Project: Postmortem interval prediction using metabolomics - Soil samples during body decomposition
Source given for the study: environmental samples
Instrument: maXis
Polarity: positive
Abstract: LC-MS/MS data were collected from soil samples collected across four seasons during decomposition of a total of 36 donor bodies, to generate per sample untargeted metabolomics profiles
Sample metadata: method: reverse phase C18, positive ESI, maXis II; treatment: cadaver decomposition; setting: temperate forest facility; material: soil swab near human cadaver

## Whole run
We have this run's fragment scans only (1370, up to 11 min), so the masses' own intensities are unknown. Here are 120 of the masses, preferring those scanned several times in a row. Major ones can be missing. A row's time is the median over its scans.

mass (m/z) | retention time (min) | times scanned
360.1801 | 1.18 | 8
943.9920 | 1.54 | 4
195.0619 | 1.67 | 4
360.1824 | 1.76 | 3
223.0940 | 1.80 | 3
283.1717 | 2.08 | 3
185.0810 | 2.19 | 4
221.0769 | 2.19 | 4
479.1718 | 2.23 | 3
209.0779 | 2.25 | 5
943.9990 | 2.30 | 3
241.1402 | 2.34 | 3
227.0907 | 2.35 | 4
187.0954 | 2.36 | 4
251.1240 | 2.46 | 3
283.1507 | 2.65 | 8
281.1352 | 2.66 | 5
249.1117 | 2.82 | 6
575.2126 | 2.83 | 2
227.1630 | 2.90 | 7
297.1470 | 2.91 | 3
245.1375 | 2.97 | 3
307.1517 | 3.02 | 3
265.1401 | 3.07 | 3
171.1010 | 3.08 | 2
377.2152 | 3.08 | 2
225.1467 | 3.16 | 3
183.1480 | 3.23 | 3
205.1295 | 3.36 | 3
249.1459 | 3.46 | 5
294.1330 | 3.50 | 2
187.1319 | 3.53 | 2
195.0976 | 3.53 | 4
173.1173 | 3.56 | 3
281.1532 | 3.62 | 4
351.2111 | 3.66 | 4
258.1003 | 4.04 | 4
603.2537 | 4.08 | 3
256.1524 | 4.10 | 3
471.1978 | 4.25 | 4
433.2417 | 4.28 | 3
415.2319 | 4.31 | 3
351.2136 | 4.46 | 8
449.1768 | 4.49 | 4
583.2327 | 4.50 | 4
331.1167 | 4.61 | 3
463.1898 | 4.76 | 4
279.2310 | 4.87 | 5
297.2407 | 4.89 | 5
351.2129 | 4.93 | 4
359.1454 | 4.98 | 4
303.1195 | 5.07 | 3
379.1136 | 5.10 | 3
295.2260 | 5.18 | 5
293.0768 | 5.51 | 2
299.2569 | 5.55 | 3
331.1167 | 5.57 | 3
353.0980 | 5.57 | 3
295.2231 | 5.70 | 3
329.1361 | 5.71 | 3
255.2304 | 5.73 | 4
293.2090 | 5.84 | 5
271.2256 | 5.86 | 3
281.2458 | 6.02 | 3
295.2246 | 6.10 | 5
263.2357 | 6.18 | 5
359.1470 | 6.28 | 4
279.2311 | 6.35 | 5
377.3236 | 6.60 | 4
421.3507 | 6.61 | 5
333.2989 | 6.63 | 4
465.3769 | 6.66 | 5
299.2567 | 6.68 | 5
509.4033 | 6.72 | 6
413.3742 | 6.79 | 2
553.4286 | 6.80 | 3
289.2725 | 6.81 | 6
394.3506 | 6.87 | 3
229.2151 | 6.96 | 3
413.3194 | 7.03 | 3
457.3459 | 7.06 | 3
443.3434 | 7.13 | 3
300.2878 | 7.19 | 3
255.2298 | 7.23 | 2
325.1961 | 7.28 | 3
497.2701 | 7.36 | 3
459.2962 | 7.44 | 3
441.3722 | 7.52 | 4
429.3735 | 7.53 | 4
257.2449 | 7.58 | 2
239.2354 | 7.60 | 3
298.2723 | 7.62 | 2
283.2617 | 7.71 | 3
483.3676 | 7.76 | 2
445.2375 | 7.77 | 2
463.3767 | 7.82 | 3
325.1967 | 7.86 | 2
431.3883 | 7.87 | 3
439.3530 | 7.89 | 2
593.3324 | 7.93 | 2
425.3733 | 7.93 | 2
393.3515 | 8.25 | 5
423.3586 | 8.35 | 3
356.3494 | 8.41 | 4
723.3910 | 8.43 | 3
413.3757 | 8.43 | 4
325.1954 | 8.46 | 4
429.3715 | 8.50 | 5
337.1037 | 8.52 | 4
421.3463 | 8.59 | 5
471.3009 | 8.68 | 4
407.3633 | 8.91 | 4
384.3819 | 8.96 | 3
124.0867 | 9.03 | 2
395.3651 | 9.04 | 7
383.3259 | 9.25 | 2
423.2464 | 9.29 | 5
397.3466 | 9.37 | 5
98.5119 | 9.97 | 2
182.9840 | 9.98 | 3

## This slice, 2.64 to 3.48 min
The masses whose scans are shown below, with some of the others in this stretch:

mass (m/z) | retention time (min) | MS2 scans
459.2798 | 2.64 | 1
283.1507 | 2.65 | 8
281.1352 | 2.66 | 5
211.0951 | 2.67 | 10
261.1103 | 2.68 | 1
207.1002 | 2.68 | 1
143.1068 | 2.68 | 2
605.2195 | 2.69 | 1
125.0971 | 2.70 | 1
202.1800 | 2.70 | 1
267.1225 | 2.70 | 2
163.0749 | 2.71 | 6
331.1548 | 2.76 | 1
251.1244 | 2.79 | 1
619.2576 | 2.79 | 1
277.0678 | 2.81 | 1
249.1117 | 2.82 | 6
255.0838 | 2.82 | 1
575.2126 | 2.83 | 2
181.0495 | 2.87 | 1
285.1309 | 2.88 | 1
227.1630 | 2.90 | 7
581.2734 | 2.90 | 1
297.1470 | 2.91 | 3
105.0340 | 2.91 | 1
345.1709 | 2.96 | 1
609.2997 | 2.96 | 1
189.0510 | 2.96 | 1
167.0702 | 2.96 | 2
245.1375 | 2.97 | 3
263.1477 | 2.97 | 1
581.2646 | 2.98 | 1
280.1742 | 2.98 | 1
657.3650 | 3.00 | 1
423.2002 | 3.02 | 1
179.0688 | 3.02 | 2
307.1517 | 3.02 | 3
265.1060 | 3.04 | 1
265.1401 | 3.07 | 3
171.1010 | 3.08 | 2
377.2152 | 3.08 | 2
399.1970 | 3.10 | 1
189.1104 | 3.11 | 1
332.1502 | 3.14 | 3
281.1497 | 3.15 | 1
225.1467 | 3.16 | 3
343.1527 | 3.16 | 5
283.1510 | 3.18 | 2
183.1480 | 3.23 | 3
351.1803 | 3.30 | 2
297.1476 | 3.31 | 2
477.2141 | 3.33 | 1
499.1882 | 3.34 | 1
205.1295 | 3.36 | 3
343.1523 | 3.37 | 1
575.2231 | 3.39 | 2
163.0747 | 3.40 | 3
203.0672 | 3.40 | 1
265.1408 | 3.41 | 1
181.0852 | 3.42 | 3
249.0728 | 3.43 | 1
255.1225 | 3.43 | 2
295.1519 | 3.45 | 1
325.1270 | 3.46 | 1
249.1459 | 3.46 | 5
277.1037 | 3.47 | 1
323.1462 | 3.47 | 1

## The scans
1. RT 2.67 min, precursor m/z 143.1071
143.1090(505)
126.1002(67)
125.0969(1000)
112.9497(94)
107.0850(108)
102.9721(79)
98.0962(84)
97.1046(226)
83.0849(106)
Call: Neutral losses: H2O to 125.0969. Tentative formulas, best first: C8H15O2+ 0.87. If right, neutral C8H14O2, [M+H]+. Under C8H15O2+: fragment formulas: 125.0969 C8H13O+, 107.0850 C8H11+, 83.0849 C6H11+. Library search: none.

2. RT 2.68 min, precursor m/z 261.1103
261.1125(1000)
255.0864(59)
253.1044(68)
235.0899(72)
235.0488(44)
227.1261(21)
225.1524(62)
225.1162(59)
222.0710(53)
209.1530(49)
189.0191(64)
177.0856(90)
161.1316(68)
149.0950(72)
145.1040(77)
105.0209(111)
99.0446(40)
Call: Best ion formula, uncertain: C13H18NaO4+. This ion alone may not settle the call.

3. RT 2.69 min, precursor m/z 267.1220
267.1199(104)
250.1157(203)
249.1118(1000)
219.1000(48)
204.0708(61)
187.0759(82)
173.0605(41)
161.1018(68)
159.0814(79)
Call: Fragments: 249.1118 C14H17O4+, 187.0759 C12H11O2+. Ion C14H19O5+, likely [M+H]+ of C14H18O5; structure open. Confidence 0.92.

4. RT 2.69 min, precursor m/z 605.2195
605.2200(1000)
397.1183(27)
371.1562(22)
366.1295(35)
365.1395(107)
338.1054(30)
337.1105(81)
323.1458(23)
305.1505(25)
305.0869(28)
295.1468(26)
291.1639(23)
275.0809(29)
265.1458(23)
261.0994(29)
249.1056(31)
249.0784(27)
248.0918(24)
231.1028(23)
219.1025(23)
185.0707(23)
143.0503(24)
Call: [M+Na]+ of C28H38O13; probably Lyoniresinol 9'-glucoside, COc1cc(C2c3c(cc(OC)c(O)c3OC)CC(CO)C2COC2OC(CO)C(O)C(O)C2O)cc(OC)c1O or a near isomer. This ion alone may not settle the call. Confidence 0.79.

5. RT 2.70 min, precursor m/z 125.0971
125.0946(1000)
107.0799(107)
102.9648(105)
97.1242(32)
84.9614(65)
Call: Best ion formula, uncertain: C8H13O+. This scan alone may not settle the call.

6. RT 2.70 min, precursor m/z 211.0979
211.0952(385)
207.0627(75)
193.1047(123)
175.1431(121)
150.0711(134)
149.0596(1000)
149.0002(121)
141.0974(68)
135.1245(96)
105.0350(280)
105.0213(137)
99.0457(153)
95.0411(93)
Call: [M+H]+ of C11H14O4, probably 2-(2-Hydroxyethoxy)ethyl benzoate, O=C(OCCOCCO)c1ccccc1. This scan alone may not settle the call. Confidence 0.75.
Chance of each structure for C11H14O4 [M+H]+: 2-(2-Hydroxyethoxy)ethyl benzoate, O=C(OCCOCCO)c1ccccc1: 0.75; other: 0.25

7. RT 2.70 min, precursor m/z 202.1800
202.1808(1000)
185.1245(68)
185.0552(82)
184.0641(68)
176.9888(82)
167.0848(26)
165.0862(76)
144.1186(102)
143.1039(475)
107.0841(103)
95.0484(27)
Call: Composition C11H24NO2+; not identified further. This scan alone may not settle the call.

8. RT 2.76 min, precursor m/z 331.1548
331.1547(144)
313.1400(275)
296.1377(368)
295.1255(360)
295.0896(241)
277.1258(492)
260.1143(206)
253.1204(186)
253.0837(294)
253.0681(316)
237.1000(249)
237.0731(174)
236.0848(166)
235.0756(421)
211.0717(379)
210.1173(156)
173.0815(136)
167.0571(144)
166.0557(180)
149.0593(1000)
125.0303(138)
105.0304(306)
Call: Neutral losses: 3 H2O to 277.1258. Best ion formula, uncertain: C19H23O5+. This scan alone may not settle the call.

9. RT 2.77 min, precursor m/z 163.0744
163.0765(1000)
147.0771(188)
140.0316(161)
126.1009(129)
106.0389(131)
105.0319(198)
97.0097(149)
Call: Best ion formula, uncertain: C10H11O2+.

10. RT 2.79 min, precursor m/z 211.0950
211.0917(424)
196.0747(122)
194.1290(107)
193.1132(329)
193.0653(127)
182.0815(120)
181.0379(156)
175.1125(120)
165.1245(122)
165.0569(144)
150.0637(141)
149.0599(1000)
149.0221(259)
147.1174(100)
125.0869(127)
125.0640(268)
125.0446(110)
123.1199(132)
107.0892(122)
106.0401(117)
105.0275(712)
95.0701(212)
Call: Composition C11H15O4+; not identified further. This scan alone may not settle the call.

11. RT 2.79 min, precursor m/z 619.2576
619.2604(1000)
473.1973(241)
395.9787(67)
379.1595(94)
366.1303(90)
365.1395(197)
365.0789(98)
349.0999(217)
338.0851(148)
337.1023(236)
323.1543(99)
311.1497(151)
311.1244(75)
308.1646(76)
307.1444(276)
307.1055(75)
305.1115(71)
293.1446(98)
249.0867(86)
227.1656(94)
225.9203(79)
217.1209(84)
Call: Neutral losses: C6H10O4 to 473.1973. Best ion formula, uncertain: C26H44NaO15+. This ion alone may not settle the call. Confidence 0.77.

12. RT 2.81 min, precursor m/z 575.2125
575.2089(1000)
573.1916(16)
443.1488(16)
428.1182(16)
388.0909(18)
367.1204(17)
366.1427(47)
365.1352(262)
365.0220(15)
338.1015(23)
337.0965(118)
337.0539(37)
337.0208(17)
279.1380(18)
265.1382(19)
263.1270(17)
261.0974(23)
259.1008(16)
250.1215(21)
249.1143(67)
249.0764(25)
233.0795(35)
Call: Best ion formula, uncertain: C27H36NaO12+. This scan alone may not settle the call. Confidence 0.51.

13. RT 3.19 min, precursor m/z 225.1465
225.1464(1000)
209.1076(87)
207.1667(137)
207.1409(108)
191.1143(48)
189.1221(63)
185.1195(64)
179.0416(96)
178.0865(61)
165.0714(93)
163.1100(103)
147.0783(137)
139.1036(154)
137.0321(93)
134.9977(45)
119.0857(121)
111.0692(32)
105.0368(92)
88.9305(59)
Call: Best ion formula, uncertain: C13H21O3+. This scan alone may not settle the call.

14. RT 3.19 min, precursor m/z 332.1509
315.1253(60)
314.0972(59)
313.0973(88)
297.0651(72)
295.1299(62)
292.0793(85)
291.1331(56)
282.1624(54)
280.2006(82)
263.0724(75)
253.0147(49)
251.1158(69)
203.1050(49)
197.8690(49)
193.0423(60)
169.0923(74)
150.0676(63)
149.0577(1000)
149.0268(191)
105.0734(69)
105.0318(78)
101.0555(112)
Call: Composition C18H22NO5+; not identified further. This scan alone may not settle the call. Confidence 0.91.

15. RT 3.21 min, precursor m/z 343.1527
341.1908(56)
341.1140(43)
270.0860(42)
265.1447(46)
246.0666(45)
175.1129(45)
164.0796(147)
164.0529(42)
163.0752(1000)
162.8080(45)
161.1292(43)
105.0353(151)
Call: Assigned product ions: 175.1129 C12H15O+, 163.0752 C10H11O2+, 105.0353 C7H5O+. [M+H]+ of C20H22O5, probably Di(propylene glycol) dibenzoate, CC(COCC(C)OC(=O)c1ccccc1)OC(=O)c1ccccc1. Confidence 0.80.
Chance of each structure for C20H22O5 [M+H]+: Di(propylene glycol) dibenzoate, CC(COCC(C)OC(=O)c1ccccc1)OC(=O)c1ccccc1: 0.80; 2-(2-benzoyloxypropoxy)propyl benzoate, CC(COC(=O)c1ccccc1)OCC(C)OC(=O)c1ccccc1: 0.06; other: 0.14

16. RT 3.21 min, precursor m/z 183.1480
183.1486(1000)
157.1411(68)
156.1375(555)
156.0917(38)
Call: Neutral losses: HCN to 156.1375. Ion C10H19N2O+, likely [M+H]+ of C10H18N2O; structure open. This scan alone may not settle the call. Confidence 0.92.

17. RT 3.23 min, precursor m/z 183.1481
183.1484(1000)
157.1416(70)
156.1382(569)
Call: Ion C10H19N2O+, likely [M+H]+ of C10H18N2O; structure open. Confidence 0.99.

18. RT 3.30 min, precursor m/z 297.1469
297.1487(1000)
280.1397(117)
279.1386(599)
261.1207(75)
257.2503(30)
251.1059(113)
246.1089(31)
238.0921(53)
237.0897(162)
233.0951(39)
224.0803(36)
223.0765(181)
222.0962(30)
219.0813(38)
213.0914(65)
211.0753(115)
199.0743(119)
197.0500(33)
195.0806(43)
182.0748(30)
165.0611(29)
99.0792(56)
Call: Peaks explained: 279.1386 C19H19O2+, 237.0897 C16H13O2+, 223.0765 C15H11O2+. Composition C19H21O3+; not identified further. Confidence 1.00.

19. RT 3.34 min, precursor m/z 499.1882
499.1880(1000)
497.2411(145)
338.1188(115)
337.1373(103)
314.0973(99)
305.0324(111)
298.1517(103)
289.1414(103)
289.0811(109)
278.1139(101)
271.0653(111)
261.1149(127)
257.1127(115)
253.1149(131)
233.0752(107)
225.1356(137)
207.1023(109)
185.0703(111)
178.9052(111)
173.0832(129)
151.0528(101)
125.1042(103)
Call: Neutral losses: C6H10O5 to 337.1373. Best ion formula, uncertain: C25H32NaO9+. This ion alone may not settle the call. Confidence 0.57.

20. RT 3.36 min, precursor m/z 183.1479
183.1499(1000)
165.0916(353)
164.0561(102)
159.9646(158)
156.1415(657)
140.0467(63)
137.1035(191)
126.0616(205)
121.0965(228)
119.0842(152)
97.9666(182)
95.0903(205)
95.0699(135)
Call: Composition C10H19N2O+; not identified further. This scan alone may not settle the call. Some main peaks are unassigned, so the spectrum may be mixed.

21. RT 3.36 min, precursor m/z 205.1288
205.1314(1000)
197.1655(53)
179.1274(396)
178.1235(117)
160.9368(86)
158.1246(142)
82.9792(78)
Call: Best ion formula, uncertain: C10H18N2NaO+. This scan alone may not settle the call.

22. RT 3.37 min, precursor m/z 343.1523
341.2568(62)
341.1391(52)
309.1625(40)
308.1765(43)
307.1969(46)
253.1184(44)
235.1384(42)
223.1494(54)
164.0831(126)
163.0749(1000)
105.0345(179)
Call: Assigned ions: 223.1494 C17H19+, 163.0749 C10H11O2+, 105.0345 C7H5O+. Tentatively Di(propylene glycol) dibenzoate, CC(COCC(C)OC(=O)c1ccccc1)OC(=O)c1ccccc1 (C20H22O5, [M+H]+). Confidence 0.62.
Chance of each structure for C20H22O5 [M+H]+: Di(propylene glycol) dibenzoate, CC(COCC(C)OC(=O)c1ccccc1)OC(=O)c1ccccc1: 0.62; 2-(2-benzoyloxypropoxy)propyl benzoate, CC(COC(=O)c1ccccc1)OCC(C)OC(=O)c1ccccc1: 0.08; 3-(3-benzoyloxypropoxy)propyl benzoate, O=C(OCCCOCCCOC(=O)c1ccccc1)c1ccccc1: 0.08; other: 0.22

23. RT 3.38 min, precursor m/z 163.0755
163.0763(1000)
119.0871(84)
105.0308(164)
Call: Neutral losses: CO2 to 119.0871. Best ion formula, uncertain: C10H11O2+. May be an in-source fragment.

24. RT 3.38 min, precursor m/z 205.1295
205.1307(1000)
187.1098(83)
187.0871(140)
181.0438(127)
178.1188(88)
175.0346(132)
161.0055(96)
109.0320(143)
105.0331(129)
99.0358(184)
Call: Neutral losses: HCN to 178.1188. Best ion formula, uncertain: C10H18N2NaO+. This scan alone may not settle the call.

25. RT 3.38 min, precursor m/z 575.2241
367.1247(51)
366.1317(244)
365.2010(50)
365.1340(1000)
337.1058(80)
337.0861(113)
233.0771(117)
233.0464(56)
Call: Ion C31H36NaO9+, likely [M+Na]+ of C31H36O9; structure open. This scan alone may not settle the call. Confidence 0.73.

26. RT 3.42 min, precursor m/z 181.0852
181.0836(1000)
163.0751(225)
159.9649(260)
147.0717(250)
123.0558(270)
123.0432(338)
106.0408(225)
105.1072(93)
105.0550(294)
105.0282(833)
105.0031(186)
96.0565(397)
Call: Neutral losses: H2O to 163.0751. Peaks explained: 163.0751 C10H11O2+, 123.0432 C7H7O2+, 105.0550 C4H9O3+. Best ion formula, uncertain: C10H13O3+.

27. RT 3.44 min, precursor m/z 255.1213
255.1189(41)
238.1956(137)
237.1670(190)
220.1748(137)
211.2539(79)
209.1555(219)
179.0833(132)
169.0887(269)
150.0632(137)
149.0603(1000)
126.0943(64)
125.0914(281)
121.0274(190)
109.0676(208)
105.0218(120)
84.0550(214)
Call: Best ion formula, uncertain: C13H19O5+. This scan alone may not settle the call.

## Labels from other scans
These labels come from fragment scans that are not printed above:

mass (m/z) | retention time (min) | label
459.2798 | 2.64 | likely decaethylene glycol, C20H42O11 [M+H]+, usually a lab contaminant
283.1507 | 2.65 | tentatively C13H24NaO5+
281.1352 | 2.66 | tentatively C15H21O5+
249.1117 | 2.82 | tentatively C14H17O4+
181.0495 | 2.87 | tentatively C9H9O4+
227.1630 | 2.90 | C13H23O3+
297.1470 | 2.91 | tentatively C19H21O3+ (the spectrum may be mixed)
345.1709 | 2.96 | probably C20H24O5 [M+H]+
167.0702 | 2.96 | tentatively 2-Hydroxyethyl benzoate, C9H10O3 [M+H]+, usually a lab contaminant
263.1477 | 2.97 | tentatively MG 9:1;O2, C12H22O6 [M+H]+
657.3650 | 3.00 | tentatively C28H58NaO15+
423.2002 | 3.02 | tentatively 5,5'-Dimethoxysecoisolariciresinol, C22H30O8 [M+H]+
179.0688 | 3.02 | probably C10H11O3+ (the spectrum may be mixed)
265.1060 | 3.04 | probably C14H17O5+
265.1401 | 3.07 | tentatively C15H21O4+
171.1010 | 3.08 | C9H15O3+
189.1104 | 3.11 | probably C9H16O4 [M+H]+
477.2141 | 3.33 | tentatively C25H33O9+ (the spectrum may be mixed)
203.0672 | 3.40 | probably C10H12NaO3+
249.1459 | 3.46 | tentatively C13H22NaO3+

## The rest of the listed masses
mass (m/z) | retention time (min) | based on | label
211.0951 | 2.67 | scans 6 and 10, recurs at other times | likely 2-(2-Hydroxyethoxy)ethyl benzoate, C11H14O4 [M+H]+, usually a lab contaminant (perhaps background, or a peak's tail)
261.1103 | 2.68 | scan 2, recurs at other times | tentatively C13H18NaO4+ (perhaps background, or a peak's tail)
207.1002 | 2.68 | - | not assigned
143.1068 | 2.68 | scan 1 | not assigned
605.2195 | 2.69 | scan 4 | likely Lyoniresinol 9'-glucoside or an isomer, C28H38O13 [M+Na]+
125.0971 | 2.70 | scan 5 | tentatively C8H13O+
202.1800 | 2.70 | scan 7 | probably C11H24NO2+
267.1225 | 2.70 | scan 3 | probably C14H18O5 [M+H]+
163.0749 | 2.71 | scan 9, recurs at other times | tentatively C10H11O2+ (perhaps background, or a peak's tail)
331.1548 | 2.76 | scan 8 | tentatively C19H23O5+
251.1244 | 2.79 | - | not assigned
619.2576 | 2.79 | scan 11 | tentatively C26H44NaO15+
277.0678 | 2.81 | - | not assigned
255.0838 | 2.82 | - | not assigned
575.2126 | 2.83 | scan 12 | tentatively C27H36NaO12+
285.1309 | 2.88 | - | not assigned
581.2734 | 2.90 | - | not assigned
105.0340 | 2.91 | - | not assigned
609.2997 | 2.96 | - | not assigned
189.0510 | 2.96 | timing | probably [M+Na]+ of the molecule that gives 167.0702 (tentatively 2-Hydroxyethyl benzoate), usually a lab contaminant
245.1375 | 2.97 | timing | probably [M+H-H2O]+ of the molecule that gives 263.1477 (tentatively MG 9:1;O2)
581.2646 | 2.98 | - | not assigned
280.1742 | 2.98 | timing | probably [M+NH4]+ of the molecule that gives 263.1477 (tentatively MG 9:1;O2)
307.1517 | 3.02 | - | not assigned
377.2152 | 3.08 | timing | probably [2M+H]+ of the molecule that gives 189.1104 (C9H16O4)
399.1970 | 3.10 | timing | probably [2M+Na]+ of the molecule that gives 189.1104 (C9H16O4)
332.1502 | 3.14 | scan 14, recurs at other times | probably C18H22NO5+ (perhaps background, or a peak's tail)
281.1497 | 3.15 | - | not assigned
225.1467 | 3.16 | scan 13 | tentatively C13H21O3+
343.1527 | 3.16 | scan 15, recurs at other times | likely Di(propylene glycol) dibenzoate, C20H22O5 [M+H]+, usually a lab contaminant (perhaps background, or a peak's tail)
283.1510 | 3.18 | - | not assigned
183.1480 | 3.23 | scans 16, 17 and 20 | probably C10H18N2O [M+H]+
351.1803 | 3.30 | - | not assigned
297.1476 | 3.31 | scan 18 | C19H21O3+
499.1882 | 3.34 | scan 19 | tentatively C25H32NaO9+
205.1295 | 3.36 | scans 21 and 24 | tentatively C10H18N2NaO+
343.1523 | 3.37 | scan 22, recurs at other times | tentatively Di(propylene glycol) dibenzoate, C20H22O5 [M+H]+, usually a lab contaminant (perhaps background, or a peak's tail)
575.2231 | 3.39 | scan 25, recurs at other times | probably C31H36O9 [M+Na]+ (perhaps background, or a peak's tail)
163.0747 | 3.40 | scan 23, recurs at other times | tentatively C10H11O2+ (perhaps background, or a peak's tail)
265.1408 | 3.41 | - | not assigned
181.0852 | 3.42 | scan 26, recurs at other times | tentatively C10H13O3+ (perhaps background, or a peak's tail)
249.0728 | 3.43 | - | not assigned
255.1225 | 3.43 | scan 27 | tentatively C13H19O5+
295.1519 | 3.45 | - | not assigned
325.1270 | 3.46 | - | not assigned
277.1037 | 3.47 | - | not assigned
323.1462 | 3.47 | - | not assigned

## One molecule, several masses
- At 2.96 min, 2 masses probably come from one molecule, tentatively 2-Hydroxyethyl benzoate (C9H10O3), usually a lab contaminant: 167.0702 [M+H]+ and 189.0510 [M+Na]+.
- At 2.97 min, 3 masses probably come from one molecule, tentatively MG 9:1;O2 (C12H22O6): 263.1477 [M+H]+, 280.1742 [M+NH4]+ and 245.1375 [M+H-H2O]+.
- At 3.11 min, 3 masses probably come from one molecule, C9H16O4: 189.1104 [M+H]+, 377.2152 [2M+H]+ and 399.1970 [2M+Na]+.